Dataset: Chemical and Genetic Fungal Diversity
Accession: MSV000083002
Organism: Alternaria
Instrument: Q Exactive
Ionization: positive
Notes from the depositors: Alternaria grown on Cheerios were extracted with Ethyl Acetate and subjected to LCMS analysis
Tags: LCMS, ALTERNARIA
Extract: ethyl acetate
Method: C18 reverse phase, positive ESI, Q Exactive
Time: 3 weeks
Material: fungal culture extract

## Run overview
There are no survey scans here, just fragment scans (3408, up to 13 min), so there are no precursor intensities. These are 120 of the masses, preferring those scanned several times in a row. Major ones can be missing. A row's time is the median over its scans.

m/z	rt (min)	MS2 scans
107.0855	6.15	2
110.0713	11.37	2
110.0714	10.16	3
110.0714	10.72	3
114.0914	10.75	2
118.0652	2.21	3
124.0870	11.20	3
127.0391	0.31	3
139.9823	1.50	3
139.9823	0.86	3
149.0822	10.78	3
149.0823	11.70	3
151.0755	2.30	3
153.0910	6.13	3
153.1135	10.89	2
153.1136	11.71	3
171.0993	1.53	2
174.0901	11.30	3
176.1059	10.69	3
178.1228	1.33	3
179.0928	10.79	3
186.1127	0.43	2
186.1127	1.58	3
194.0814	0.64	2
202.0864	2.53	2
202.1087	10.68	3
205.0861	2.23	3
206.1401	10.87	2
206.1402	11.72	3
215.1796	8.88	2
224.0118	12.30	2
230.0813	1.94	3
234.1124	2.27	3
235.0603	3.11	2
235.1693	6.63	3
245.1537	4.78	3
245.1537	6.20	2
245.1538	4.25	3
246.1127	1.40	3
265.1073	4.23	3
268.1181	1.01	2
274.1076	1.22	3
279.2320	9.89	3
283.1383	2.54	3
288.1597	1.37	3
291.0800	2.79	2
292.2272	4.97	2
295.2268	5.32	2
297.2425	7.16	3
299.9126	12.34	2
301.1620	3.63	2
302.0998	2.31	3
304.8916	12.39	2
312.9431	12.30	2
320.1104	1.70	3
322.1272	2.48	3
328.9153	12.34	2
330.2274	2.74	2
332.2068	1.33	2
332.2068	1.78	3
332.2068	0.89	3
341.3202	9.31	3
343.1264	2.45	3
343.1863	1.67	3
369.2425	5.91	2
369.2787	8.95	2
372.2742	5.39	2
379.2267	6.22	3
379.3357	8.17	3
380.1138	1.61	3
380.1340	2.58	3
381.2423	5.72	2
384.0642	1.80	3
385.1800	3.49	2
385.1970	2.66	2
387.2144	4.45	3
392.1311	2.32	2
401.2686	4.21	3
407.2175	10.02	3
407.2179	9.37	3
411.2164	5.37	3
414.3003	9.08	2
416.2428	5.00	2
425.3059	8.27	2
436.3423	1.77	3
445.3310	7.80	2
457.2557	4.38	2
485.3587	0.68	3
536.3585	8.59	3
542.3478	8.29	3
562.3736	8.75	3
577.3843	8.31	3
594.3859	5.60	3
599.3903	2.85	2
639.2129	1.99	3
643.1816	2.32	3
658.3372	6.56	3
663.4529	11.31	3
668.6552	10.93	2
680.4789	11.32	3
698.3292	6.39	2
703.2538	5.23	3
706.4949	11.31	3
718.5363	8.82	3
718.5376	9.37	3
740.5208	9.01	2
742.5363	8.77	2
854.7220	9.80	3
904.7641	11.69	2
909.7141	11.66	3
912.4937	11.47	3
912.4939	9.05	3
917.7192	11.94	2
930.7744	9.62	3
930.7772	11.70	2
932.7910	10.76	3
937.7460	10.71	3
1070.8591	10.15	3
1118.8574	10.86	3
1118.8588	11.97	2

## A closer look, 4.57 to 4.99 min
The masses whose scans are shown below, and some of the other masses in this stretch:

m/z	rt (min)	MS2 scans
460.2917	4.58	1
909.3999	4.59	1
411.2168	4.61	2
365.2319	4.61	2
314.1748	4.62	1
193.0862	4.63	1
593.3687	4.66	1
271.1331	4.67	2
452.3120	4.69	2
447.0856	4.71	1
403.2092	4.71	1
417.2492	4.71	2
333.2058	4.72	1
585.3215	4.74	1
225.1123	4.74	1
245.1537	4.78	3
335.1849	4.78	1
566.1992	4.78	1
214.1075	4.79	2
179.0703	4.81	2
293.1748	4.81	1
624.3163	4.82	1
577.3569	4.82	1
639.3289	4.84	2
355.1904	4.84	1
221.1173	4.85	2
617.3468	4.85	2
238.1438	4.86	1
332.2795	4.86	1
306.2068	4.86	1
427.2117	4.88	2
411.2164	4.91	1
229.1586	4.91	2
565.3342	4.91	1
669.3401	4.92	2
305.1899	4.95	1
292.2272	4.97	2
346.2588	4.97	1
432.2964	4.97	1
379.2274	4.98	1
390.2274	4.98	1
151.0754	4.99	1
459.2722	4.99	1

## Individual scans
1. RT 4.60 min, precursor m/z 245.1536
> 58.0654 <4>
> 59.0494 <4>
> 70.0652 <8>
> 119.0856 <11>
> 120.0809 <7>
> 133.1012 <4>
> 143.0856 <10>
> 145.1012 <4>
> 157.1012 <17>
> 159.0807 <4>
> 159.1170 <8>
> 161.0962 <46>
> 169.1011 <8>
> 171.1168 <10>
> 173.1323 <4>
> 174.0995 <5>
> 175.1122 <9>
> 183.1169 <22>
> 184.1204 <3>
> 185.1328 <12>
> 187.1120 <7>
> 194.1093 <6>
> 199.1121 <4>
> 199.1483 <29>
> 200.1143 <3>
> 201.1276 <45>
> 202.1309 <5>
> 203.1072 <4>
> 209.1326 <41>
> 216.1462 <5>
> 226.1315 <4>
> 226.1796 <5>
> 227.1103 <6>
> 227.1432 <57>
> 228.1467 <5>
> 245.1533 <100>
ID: Level 4: C16H21O2+.
Peak assignments:
m/z 59.0494 C3H7O+ (loss of C13H14O)
m/z 119.0856 C9H11+ (loss of C7H10O2)
m/z 133.1012 C10H13+ (loss of C6H8O2)
m/z 143.0856 C11H11+ (loss of C5H10O2)
m/z 145.1012 C11H13+ (loss of C5H8O2)
m/z 157.1012 C12H13+ (loss of C4H8O2)
m/z 159.0807 C11H11O+ (loss of C5H10O)
m/z 159.1170 C12H15+ (loss of C4H6O2)
m/z 161.0962 C11H13O+ (loss of C5H8O)
m/z 169.1011 C13H13+ (loss of C3H8O2)
m/z 171.1168 C13H15+ (loss of C3H6O2)
m/z 173.1323 C13H17+ (loss of C3H4O2)
m/z 175.1122 C12H15O+ (loss of C4H6O)
m/z 183.1169 C14H15+ (loss of C2H6O2)
m/z 185.1328 C14H17+ (loss of C2H4O2)
m/z 187.1120 C13H15O+ (loss of C3H6O)
m/z 194.1093 C15H14+•
m/z 199.1121 C14H15O+ (loss of C2H6O)
m/z 199.1483 C15H19+ (loss of CH2O2)
m/z 201.1276 C14H17O+ (loss of C2H4O)
m/z 203.1072 C13H15O2+ (loss of C3H6)
m/z 209.1326 C16H17+ (loss of 2 H2O)
m/z 227.1432 C16H19O+ (loss of H2O)
m/z 245.1533 C16H21O2+ precursor

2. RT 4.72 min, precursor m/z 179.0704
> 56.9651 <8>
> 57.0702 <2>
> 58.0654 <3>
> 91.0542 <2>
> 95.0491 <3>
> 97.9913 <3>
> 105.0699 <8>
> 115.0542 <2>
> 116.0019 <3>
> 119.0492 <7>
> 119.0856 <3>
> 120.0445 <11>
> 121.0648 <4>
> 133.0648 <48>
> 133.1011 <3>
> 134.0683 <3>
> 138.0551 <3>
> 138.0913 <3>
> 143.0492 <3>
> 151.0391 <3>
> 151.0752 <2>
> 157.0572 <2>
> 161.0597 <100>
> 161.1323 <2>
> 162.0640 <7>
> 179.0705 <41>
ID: Level 3: related to the [M+H]+ ion of 1-acetyl-2,4-dimethoxybenzene, COc1ccc(C(C)=O)c(OC)c1, with -H2 (-2.0157 Da). Likely C10H10O3, observed as [M+H]+. The link is tentative.
Peak assignments:
m/z 105.0699 C8H9+ (loss of C2H2O3)
m/z 119.0492 C8H7O+ (loss of C2H4O2)
m/z 121.0648 C8H9O+ (loss of C2H2O2)
m/z 133.0648 C9H9O+ (loss of CH2O2)
m/z 151.0752 C9H11O2+ (loss of CO)
m/z 161.0597 C10H9O2+ (loss of H2O)
m/z 179.0705 C10H11O3+ precursor

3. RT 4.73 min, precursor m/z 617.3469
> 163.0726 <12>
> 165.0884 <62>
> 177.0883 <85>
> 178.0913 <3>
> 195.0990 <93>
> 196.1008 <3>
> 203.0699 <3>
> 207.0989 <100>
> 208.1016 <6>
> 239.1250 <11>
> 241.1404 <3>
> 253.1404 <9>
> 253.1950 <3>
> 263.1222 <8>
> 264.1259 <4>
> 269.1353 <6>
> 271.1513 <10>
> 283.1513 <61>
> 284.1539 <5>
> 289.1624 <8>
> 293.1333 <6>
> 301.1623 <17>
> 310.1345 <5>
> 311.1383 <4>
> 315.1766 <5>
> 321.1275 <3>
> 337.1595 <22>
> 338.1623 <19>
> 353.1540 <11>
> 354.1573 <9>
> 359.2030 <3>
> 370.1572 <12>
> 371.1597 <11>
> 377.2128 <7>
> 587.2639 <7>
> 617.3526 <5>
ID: Tentative composition C23H45N12O8+. Estimated probability 0.60.
Peak assignments:
m/z 163.0726 C6H7N6+
m/z 165.0884 C6H9N6+
m/z 177.0883 C7H9N6+
m/z 195.0990 C7H11N6O+
m/z 207.0989 C8H11N6O+
m/z 239.1250 C9H15N6O2+
m/z 271.1513 C10H19N6O3+
m/z 283.1513 C11H19N6O3+
m/z 338.1623 C18H20N5O2+
m/z 617.3526 C23H45N12O8+ precursor
Candidates for C23H44N12O8 [M+H]+, with the chance of each:
21% COCN(COC)c1nc(NCNc2nc(N(COC)COC)nc(N(COC)COC)n2)nc(N(COC)COC)n1
79% not listed

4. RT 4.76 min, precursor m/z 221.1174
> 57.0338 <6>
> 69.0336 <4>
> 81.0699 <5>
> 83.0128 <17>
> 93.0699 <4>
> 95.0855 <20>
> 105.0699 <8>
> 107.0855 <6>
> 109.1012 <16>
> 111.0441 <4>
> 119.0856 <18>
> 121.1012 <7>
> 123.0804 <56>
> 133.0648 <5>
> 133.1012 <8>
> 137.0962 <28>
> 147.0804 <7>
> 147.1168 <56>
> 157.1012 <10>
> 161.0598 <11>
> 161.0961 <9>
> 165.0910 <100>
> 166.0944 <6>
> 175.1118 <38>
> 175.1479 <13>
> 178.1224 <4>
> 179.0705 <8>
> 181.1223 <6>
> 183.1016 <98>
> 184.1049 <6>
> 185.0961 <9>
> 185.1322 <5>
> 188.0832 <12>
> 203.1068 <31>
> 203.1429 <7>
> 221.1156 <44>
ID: The ion is C13H17O3+. Estimated probability 1.00.
Peak assignments:
m/z 57.0338 C3H5O+ (loss of C10H12O2)
m/z 81.0699 C6H9+ (loss of C7H8O3)
m/z 83.0128 C4H3O2+ (loss of C9H14O)
m/z 95.0855 C7H11+ (loss of C6H6O3)
m/z 105.0699 C8H9+ (loss of C5H8O3)
m/z 107.0855 C8H11+ (loss of C5H6O3)
m/z 109.1012 C8H13+ (loss of C5H4O3)
m/z 111.0441 C6H7O2+ (loss of C7H10O)
m/z 119.0856 C9H11+ (loss of C4H6O3)
m/z 121.1012 C9H13+ (loss of C4H4O3)
m/z 123.0804 C8H11O+ (loss of C5H6O2)
m/z 133.0648 C9H9O+ (loss of C4H8O2)
m/z 133.1012 C10H13+ (loss of C3H4O3)
m/z 137.0962 C9H13O+ (loss of C4H4O2)
m/z 147.0804 C10H11O+ (loss of C3H6O2)
m/z 147.1168 C11H15+ (loss of C2H2O3)
m/z 157.1012 C12H13+ (loss of CH2O2 + H2O)
m/z 161.0598 C10H9O2+ (loss of C3H8O)
m/z 161.0961 C11H13O+ (loss of C2H4O2)
m/z 165.0910 C10H13O2+ (loss of C3H4O)
m/z 175.1118 C12H15O+ (loss of CH2O2)
m/z 179.0705 C10H11O3+ (loss of C3H6)
m/z 183.1016 C10H15O3+ (loss of C3H2)
m/z 185.0961 C13H13O+ (loss of 2 H2O)
m/z 188.0832 C12H12O2+•
m/z 203.1068 C13H15O2+ (loss of H2O)
m/z 221.1156 C13H17O3+ precursor

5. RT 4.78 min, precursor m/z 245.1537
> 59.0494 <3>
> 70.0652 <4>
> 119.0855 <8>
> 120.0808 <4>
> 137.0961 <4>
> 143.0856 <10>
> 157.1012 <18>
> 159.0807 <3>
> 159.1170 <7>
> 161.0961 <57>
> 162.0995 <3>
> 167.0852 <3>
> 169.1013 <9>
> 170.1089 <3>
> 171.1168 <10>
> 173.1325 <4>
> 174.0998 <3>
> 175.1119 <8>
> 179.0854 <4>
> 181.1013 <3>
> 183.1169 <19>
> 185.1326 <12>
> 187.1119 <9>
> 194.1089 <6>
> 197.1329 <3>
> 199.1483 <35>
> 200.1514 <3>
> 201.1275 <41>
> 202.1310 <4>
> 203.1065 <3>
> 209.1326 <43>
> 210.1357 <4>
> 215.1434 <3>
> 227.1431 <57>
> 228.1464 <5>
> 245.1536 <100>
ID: The ion is C16H21O2+. Estimated probability 0.99.
Peak assignments:
m/z 59.0494 C3H7O+ (loss of C13H14O)
m/z 119.0855 C9H11+ (loss of C7H10O2)
m/z 137.0961 C9H13O+ (loss of C7H8O)
m/z 143.0856 C11H11+ (loss of C5H10O2)
m/z 157.1012 C12H13+ (loss of C4H8O2)
m/z 159.0807 C11H11O+ (loss of C5H10O)
m/z 159.1170 C12H15+ (loss of C4H6O2)
m/z 161.0961 C11H13O+ (loss of C5H8O)
m/z 167.0852 C13H11+
m/z 169.1013 C13H13+ (loss of C3H8O2)
m/z 171.1168 C13H15+ (loss of C3H6O2)
m/z 173.1325 C13H17+ (loss of C3H4O2)
m/z 175.1119 C12H15O+ (loss of C4H6O)
m/z 179.0854 C14H11+
m/z 181.1013 C14H13+
m/z 183.1169 C14H15+ (loss of C2H6O2)
m/z 185.1326 C14H17+ (loss of C2H4O2)
m/z 187.1119 C13H15O+ (loss of C3H6O)
m/z 194.1089 C15H14+•
m/z 197.1329 C15H17+ (loss of CH4O2)
m/z 199.1483 C15H19+ (loss of CH2O2)
m/z 201.1275 C14H17O+ (loss of C2H4O)
m/z 203.1065 C13H15O2+ (loss of C3H6)
m/z 209.1326 C16H17+ (loss of 2 H2O)
m/z 215.1434 C15H19O+ (loss of CH2O)
m/z 227.1431 C16H19O+ (loss of H2O)
m/z 245.1536 C16H21O2+ precursor

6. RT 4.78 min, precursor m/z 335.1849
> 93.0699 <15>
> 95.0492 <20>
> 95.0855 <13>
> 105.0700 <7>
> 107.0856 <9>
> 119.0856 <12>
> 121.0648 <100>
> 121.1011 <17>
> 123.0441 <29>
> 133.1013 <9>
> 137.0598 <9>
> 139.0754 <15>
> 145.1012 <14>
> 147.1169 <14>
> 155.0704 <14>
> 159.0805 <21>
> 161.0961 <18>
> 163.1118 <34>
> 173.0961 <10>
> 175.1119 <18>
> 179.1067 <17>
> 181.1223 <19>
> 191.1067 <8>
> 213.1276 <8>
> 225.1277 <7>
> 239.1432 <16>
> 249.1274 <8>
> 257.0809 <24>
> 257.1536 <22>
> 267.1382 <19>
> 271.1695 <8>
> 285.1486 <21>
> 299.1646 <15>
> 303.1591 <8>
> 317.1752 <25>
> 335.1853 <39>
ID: The ion is C19H27O5+. Estimated probability 1.00.
Peak assignments:
m/z 93.0699 C7H9+
m/z 95.0492 C6H7O+
m/z 95.0855 C7H11+
m/z 105.0700 C8H9+
m/z 107.0856 C8H11+
m/z 119.0856 C9H11+
m/z 121.0648 C8H9O+
m/z 121.1011 C9H13+
m/z 123.0441 C7H7O2+
m/z 133.1013 C10H13+
m/z 137.0598 C8H9O2+ (loss of C11H18O3)
m/z 139.0754 C8H11O2+ (loss of C11H16O3)
m/z 145.1012 C11H13+ (loss of C8H14O5)
m/z 147.1169 C11H15+ (loss of C8H12O5)
m/z 155.0704 C8H11O3+ (loss of C11H16O2)
m/z 159.0805 C11H11O+ (loss of C8H16O4)
m/z 161.0961 C11H13O+ (loss of C8H14O4)
m/z 163.1118 C11H15O+ (loss of C8H12O4)
m/z 173.0961 C12H13O+ (loss of C7H14O4)
m/z 175.1119 C12H15O+ (loss of C7H12O4)
m/z 179.1067 C11H15O2+ (loss of C8H12O3)
m/z 181.1223 C11H17O2+ (loss of C8H10O3)
m/z 191.1067 C12H15O2+ (loss of C7H12O3)
m/z 213.1276 C15H17O+ (loss of C4H10O4)
m/z 225.1277 C16H17O+
m/z 239.1432 C17H19O+
m/z 249.1274 C18H17O+
m/z 257.1536 C17H21O2+ (loss of C2H6O3)
m/z 267.1382 C18H19O2+
m/z 271.1695 C18H23O2+ (loss of CH2O2 + H2O)
m/z 285.1486 C18H21O3+
m/z 299.1646 C19H23O3+ (loss of 2 H2O)
m/z 303.1591 C18H23O4+ (loss of CH4O)
m/z 317.1752 C19H25O4+ (loss of H2O)
m/z 335.1853 C19H27O5+ precursor

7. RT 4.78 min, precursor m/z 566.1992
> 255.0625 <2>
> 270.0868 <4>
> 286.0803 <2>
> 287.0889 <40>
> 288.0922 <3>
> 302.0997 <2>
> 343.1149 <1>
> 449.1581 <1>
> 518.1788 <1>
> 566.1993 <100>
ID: Ranked ion formulas (unconfirmed): C28H33NNaO10+, score 0.60. If right, neutral C28H33NO10, [M+Na]+. Assuming C28H33NNaO10+: assigned product ions: 302.0997 C14H17NNaO5+, 287.0889 C14H16NaO5+, 255.0625 C13H12NaO4+. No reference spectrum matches.

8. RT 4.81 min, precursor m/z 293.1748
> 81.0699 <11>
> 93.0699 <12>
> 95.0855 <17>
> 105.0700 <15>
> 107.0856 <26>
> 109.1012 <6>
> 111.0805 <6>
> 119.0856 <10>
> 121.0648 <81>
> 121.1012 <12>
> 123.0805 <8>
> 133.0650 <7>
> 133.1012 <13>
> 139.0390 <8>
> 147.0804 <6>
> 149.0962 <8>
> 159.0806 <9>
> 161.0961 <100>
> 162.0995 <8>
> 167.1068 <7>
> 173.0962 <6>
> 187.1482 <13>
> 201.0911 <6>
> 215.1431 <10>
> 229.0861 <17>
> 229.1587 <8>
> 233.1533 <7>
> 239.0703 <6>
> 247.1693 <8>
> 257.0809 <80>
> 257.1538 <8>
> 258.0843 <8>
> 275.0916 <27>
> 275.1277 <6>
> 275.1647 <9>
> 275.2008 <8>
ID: The ion is C17H25O4+. Estimated probability 0.99.
Peak assignments:
m/z 81.0699 C6H9+
m/z 93.0699 C7H9+
m/z 95.0855 C7H11+ (loss of C10H14O4)
m/z 105.0700 C8H9+ (loss of C9H16O4)
m/z 107.0856 C8H11+ (loss of C9H14O4)
m/z 109.1012 C8H13+ (loss of C9H12O4)
m/z 111.0805 C7H11O+ (loss of C10H14O3)
m/z 119.0856 C9H11+ (loss of C8H14O4)
m/z 121.0648 C8H9O+ (loss of C9H16O3)
m/z 121.1012 C9H13+ (loss of C8H12O4)
m/z 123.0805 C8H11O+ (loss of C9H14O3)
m/z 133.0650 C9H9O+ (loss of C8H16O3)
m/z 133.1012 C10H13+ (loss of C7H12O4)
m/z 139.0390 C7H7O3+ (loss of C10H18O)
m/z 147.0804 C10H11O+ (loss of C7H14O3)
m/z 149.0962 C10H13O+ (loss of C7H12O3)
m/z 159.0806 C11H11O+ (loss of C6H14O3)
m/z 161.0961 C11H13O+ (loss of C6H12O3)
m/z 167.1068 C10H15O2+ (loss of C7H10O2)
m/z 173.0962 C12H13O+ (loss of C5H12O3)
m/z 187.1482 C14H19+ (loss of C3H6O4)
m/z 215.1431 C15H19O+ (loss of C2H6O3)
m/z 229.1587 C16H21O+ (loss of CH2O2 + H2O)
m/z 233.1533 C15H21O2+ (loss of C2H4O2)
m/z 247.1693 C16H23O2+ (loss of CH2O2)
m/z 257.1538 C17H21O2+ (loss of 2 H2O)
m/z 275.1647 C17H23O3+ (loss of H2O)

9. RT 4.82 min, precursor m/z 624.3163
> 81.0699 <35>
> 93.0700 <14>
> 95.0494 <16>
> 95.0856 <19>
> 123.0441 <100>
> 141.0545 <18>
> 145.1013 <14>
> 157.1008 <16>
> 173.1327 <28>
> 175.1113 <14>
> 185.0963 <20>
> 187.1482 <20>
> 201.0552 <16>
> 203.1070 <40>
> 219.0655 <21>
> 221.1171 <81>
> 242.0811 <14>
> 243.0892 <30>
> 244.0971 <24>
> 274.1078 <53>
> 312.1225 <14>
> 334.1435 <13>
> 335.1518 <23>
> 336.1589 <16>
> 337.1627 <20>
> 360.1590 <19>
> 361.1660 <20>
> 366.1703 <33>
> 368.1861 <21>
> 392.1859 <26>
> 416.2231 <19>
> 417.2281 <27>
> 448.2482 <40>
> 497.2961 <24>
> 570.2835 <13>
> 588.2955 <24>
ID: Neutral losses: 2 H2O to 588.2955, 3 H2O to 570.2835. Ranked ion formulas (unconfirmed): C35H46NO9+, score 0.59. Assuming C35H46NO9+: assigned product ions: 588.2955 C35H42NO7+, 570.2835 C35H40NO6+, 448.2482 C28H34NO4+, 417.2281 C24H33O6+, 416.2231 C27H30NO3+, 392.1859 C24H26NO4+, 368.1861 C22H26NO4+, 366.1703 C22H24NO4+, 361.1660 C20H25O6+, 360.1590 C23H22NO3+, 336.1589 C21H22NO3+, 334.1435 C21H20NO3+, 312.1225 C18H18NO4+, 274.1078 C15H16NO4+, 244.0971 C14H14NO3+, 242.0811 C14H12NO3+, 221.1171 C13H17O3+, 219.0655 C12H11O4+, 203.1070 C13H15O2+, 201.0552 C12H9O3+, 187.1482 C14H19+, 185.0963 C13H13O+, 175.1113 C12H15O+, 173.1327 C13H17+, 157.1008 C12H13+, 145.1013 C11H13+, 141.0545 C7H9O3+, 123.0441 C7H7O2+, 95.0856 C7H11+, 95.0494 C6H7O+, 93.0700 C7H9+, 81.0699 C6H9+. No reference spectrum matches.

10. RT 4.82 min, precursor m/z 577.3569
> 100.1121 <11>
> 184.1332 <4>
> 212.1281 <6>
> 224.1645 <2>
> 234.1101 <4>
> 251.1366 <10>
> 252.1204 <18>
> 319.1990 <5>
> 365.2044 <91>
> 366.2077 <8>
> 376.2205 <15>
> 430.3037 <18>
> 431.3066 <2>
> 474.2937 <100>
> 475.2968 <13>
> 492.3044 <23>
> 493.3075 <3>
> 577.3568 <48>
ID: Likely formula C28H50N4O7 ([M+Na]+, ion C28H50N4NaO7+). Estimated probability 0.94.
Peak assignments:
m/z 100.1121 C6H14N+
m/z 212.1281 C11H18NO3+
m/z 251.1366 C11H20N2NaO3+
m/z 252.1204 C11H19NNaO4+
m/z 319.1990 C16H28N2NaO3+
m/z 376.2205 C18H31N3NaO4+
m/z 430.3037 C23H41N3NaO3+ (loss of C5H9NO4)
m/z 474.2937 C24H41N3NaO5+ (loss of C4H9NO2)
m/z 492.3044 C24H43N3NaO6+ (loss of C4H7NO)
m/z 577.3568 C28H50N4NaO7+ precursor

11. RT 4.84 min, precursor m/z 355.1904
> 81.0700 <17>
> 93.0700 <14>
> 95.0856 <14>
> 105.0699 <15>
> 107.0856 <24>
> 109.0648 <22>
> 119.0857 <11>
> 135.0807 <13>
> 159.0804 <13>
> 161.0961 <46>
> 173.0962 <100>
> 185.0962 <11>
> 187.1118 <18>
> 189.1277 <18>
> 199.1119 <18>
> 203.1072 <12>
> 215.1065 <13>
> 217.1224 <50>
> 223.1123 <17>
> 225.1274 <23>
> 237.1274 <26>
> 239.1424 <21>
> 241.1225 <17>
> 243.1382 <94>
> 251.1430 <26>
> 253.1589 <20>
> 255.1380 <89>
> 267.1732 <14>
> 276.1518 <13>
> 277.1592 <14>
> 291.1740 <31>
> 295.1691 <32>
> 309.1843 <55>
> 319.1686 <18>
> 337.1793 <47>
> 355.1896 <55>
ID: The ion is C22H27O4+. Estimated probability 1.00.
Peak assignments:
m/z 81.0700 C6H9+
m/z 93.0700 C7H9+
m/z 95.0856 C7H11+
m/z 105.0699 C8H9+
m/z 107.0856 C8H11+
m/z 109.0648 C7H9O+
m/z 119.0857 C9H11+
m/z 135.0807 C9H11O+
m/z 159.0804 C11H11O+ (loss of C11H16O3)
m/z 161.0961 C11H13O+ (loss of C11H14O3)
m/z 173.0962 C12H13O+ (loss of C10H14O3)
m/z 185.0962 C13H13O+ (loss of C9H14O3)
m/z 187.1118 C13H15O+ (loss of C9H12O3)
m/z 189.1277 C13H17O+ (loss of C9H10O3)
m/z 199.1119 C14H15O+ (loss of C8H12O3)
m/z 203.1072 C13H15O2+ (loss of C9H12O2)
m/z 215.1065 C14H15O2+ (loss of C8H12O2)
m/z 217.1224 C14H17O2+ (loss of C8H10O2)
m/z 223.1123 C16H15O+ (loss of C6H12O3)
m/z 225.1274 C16H17O+ (loss of C6H10O3)
m/z 237.1274 C17H17O+ (loss of C5H10O3)
m/z 239.1424 C17H19O+ (loss of C5H8O3)
m/z 241.1225 C16H17O2+ (loss of C6H10O2)
m/z 243.1382 C16H19O2+ (loss of C6H8O2)
m/z 251.1430 C18H19O+ (loss of C4H8O3)
m/z 253.1589 C18H21O+ (loss of C4H6O3)
m/z 255.1380 C17H19O2+ (loss of C5H8O2)
m/z 276.1518 C20H20O+•
m/z 277.1592 C20H21O+ (loss of C2H6O3)
m/z 291.1740 C21H23O+ (loss of CH2O2 + H2O)
m/z 295.1691 C20H23O2+ (loss of C2H4O2)
m/z 309.1843 C21H25O2+ (loss of CH2O2)
m/z 319.1686 C22H23O2+ (loss of 2 H2O)
m/z 337.1793 C22H25O3+ (loss of H2O)
m/z 355.1896 C22H27O4+ precursor

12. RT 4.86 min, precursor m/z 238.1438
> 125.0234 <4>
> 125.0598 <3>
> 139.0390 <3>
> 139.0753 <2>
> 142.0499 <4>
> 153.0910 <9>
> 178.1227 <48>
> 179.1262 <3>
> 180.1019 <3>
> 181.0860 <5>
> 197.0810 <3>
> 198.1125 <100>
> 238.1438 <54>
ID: The ion is C13H20NO3+. Estimated probability 1.00.
Peak assignments:
m/z 153.0910 C9H13O2+ (loss of C4H7NO)
m/z 178.1227 C11H16NO+ (loss of C2H4O2)
m/z 181.0860 C10H13O3+ (loss of C3H7N)
m/z 198.1125 C10H16NO3+ (loss of C3H4)
m/z 238.1438 C13H20NO3+ precursor

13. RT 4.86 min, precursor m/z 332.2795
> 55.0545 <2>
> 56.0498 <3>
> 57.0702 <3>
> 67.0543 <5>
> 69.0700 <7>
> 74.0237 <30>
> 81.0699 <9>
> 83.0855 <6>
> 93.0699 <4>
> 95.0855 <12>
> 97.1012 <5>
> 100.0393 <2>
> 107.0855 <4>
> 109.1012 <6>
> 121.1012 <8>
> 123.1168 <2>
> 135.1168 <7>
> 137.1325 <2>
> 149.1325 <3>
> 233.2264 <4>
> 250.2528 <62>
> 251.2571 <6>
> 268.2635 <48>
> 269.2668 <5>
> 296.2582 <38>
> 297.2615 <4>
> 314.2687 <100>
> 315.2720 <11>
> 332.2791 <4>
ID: Likely formula C18H37NO4 ([M+H]+, ion C18H38NO4+). Estimated probability 1.00. Likely class: Fatty Acyls.
Peak assignments:
m/z 67.0543 C5H7+
m/z 69.0700 C5H9+
m/z 74.0237 C2H4NO2+
m/z 81.0699 C6H9+
m/z 83.0855 C6H11+
m/z 95.0855 C7H11+
m/z 97.1012 C7H13+
m/z 107.0855 C8H11+
m/z 109.1012 C8H13+
m/z 121.1012 C9H13+
m/z 135.1168 C10H15+
m/z 233.2264 C17H29+
m/z 250.2528 C17H32N+
m/z 268.2635 C17H34NO+ (loss of CH2O2 + H2O)
m/z 296.2582 C18H34NO2+ (loss of 2 H2O)
m/z 314.2687 C18H36NO3+ (loss of H2O)
m/z 332.2791 C18H38NO4+ precursor
Candidates for C18H37NO4 [M+H]+, with the chance of each:
10% Simplifungin, CCCCCCC(O)CCCCCCCCC(O)C(N)C(=O)O
3% CCCCCCCCCCCCCC(O)CC(O)C(N)C(=O)O (in silico)
87% not listed

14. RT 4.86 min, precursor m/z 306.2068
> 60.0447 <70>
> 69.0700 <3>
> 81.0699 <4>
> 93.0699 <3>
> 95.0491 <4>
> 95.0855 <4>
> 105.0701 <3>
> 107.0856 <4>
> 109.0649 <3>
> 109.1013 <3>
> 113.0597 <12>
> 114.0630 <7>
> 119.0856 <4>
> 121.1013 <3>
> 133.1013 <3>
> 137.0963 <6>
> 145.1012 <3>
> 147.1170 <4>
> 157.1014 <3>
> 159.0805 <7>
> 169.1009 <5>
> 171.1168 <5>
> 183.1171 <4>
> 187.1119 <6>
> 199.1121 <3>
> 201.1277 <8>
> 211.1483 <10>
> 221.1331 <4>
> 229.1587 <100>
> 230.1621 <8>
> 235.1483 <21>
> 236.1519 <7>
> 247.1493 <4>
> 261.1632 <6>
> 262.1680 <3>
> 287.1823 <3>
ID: The ion is C18H28NO3+. Estimated probability 1.00.
Peak assignments:
m/z 95.0491 C6H7O+
m/z 95.0855 C7H11+
m/z 113.0597 C6H9O2+ (loss of C12H19NO)
m/z 137.0963 C9H13O+ (loss of C9H15NO2)
m/z 159.0805 C11H11O+ (loss of C7H17NO2)
m/z 171.1168 C13H15+ (loss of C5H13NO3)
m/z 187.1119 C13H15O+ (loss of C5H13NO2)
m/z 201.1277 C14H17O+ (loss of C4H11NO2)
m/z 211.1483 C16H19+
m/z 229.1587 C16H21O+ (loss of C2H7NO2)
m/z 235.1483 C18H19+

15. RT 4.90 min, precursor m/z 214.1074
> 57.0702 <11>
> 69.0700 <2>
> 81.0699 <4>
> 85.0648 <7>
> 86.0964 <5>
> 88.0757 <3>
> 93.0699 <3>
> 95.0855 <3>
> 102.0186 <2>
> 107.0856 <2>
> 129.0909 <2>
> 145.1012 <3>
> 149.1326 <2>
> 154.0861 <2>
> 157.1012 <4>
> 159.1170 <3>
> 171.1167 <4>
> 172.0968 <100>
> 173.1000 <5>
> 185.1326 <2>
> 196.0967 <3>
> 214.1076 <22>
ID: The ion is C10H16NO4+. Estimated probability 1.00.
Peak assignments:
m/z 57.0702 C4H9+ (loss of C6H7NO4)
m/z 81.0699 C6H9+ (loss of C4H7NO4)
m/z 85.0648 C5H9O+ (loss of C5H7NO3)
m/z 86.0964 C5H12N+ (loss of C5H4O4)
m/z 172.0968 C8H14NO3+ (loss of C2H2O)
m/z 214.1076 C10H16NO4+ precursor

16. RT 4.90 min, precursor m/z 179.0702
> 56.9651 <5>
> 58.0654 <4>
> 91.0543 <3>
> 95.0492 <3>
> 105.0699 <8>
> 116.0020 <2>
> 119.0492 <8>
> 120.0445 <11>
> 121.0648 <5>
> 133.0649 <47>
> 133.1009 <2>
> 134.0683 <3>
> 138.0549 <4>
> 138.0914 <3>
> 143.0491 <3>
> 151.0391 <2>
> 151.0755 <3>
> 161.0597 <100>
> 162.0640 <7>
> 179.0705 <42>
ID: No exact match. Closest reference: 5-Methylmellein, Cc1ccc(O)c2c1CC(C)OC2=O ([M+H]+ 193.0859), shifted by -14.0157 (-CH2). So [M+H]+ of C10H10O3. Suggests one CH2 fewer (demethylated form or lower homolog). The scaffold is a hypothesis.
Peak assignments:
m/z 91.0543 C7H7+ (loss of C3H4O3)
m/z 105.0699 C8H9+ (loss of C2H2O3)
m/z 133.0649 C9H9O+ (loss of CH2O2)
m/z 151.0755 C9H11O2+ (loss of CO)
m/z 161.0597 C10H9O2+ (loss of H2O)
m/z 179.0705 C10H11O3+ precursor

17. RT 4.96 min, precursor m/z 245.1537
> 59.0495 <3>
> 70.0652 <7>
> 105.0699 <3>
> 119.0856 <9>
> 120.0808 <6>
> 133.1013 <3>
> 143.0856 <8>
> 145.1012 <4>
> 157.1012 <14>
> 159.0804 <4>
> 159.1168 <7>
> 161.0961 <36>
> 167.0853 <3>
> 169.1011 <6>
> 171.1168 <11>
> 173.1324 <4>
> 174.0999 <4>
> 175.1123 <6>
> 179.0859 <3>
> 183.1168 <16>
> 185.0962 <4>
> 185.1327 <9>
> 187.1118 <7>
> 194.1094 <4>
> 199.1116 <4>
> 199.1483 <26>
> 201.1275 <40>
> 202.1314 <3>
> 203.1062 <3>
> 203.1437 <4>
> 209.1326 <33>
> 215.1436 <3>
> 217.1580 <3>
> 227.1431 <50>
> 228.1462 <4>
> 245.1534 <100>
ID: Precursor ion composition C16H21O2+; no structure assigned.
Peak assignments:
m/z 59.0495 C3H7O+ (loss of C13H14O)
m/z 105.0699 C8H9+ (loss of C8H12O2)
m/z 119.0856 C9H11+ (loss of C7H10O2)
m/z 133.1013 C10H13+ (loss of C6H8O2)
m/z 143.0856 C11H11+ (loss of C5H10O2)
m/z 145.1012 C11H13+ (loss of C5H8O2)
m/z 157.1012 C12H13+ (loss of C4H8O2)
m/z 159.0804 C11H11O+ (loss of C5H10O)
m/z 159.1168 C12H15+ (loss of C4H6O2)
m/z 161.0961 C11H13O+ (loss of C5H8O)
m/z 167.0853 C13H11+
m/z 169.1011 C13H13+ (loss of C3H8O2)
m/z 171.1168 C13H15+ (loss of C3H6O2)
m/z 173.1324 C13H17+ (loss of C3H4O2)
m/z 175.1123 C12H15O+ (loss of C4H6O)
m/z 179.0859 C14H11+
m/z 183.1168 C14H15+ (loss of C2H6O2)
m/z 185.0962 C13H13O+ (loss of C3H8O)
m/z 185.1327 C14H17+ (loss of C2H4O2)
m/z 187.1118 C13H15O+ (loss of C3H6O)
m/z 199.1116 C14H15O+ (loss of C2H6O)
m/z 199.1483 C15H19+ (loss of CH2O2)
m/z 201.1275 C14H17O+ (loss of C2H4O)
m/z 203.1062 C13H15O2+ (loss of C3H6)
m/z 203.1437 C14H19O+ (loss of C2H2O)
m/z 209.1326 C16H17+ (loss of 2 H2O)
m/z 215.1436 C15H19O+ (loss of CH2O)
m/z 217.1580 C15H21O+ (loss of CO)
m/z 227.1431 C16H19O+ (loss of H2O)
m/z 245.1534 C16H21O2+ precursor

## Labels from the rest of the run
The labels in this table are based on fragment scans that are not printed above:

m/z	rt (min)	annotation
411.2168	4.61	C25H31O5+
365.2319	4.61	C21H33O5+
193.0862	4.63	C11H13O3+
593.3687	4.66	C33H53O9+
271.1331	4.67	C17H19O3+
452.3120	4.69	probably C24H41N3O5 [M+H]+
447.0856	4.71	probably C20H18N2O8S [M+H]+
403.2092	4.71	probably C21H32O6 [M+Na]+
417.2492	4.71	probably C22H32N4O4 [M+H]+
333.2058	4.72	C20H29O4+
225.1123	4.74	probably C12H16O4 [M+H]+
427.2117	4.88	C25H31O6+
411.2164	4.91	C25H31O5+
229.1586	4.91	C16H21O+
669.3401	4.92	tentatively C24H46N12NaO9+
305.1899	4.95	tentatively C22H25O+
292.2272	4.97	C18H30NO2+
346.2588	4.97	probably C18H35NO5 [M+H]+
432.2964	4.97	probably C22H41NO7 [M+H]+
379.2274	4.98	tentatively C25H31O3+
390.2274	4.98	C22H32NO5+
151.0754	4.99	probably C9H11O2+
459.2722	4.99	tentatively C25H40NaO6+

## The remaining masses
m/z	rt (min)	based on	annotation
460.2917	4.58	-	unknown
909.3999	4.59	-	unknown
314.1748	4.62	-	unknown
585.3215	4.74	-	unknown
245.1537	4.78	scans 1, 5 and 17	C16H21O2+
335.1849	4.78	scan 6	C19H27O5+
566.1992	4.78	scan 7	unknown
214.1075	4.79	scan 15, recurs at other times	C10H16NO4+ (perhaps background, or a peak's tail)
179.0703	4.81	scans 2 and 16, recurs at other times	probably C10H10O3 [M+H]+ (perhaps background, or a peak's tail)
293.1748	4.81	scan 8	C17H25O4+
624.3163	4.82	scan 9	unknown
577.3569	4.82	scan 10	probably C28H50N4O7 [M+Na]+
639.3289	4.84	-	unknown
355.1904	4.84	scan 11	C22H27O4+
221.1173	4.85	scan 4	C13H17O3+
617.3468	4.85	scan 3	tentatively C23H45N12O8+
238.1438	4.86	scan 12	C13H20NO3+
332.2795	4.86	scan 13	probably C18H37NO4 [M+H]+
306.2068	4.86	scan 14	C18H28NO3+
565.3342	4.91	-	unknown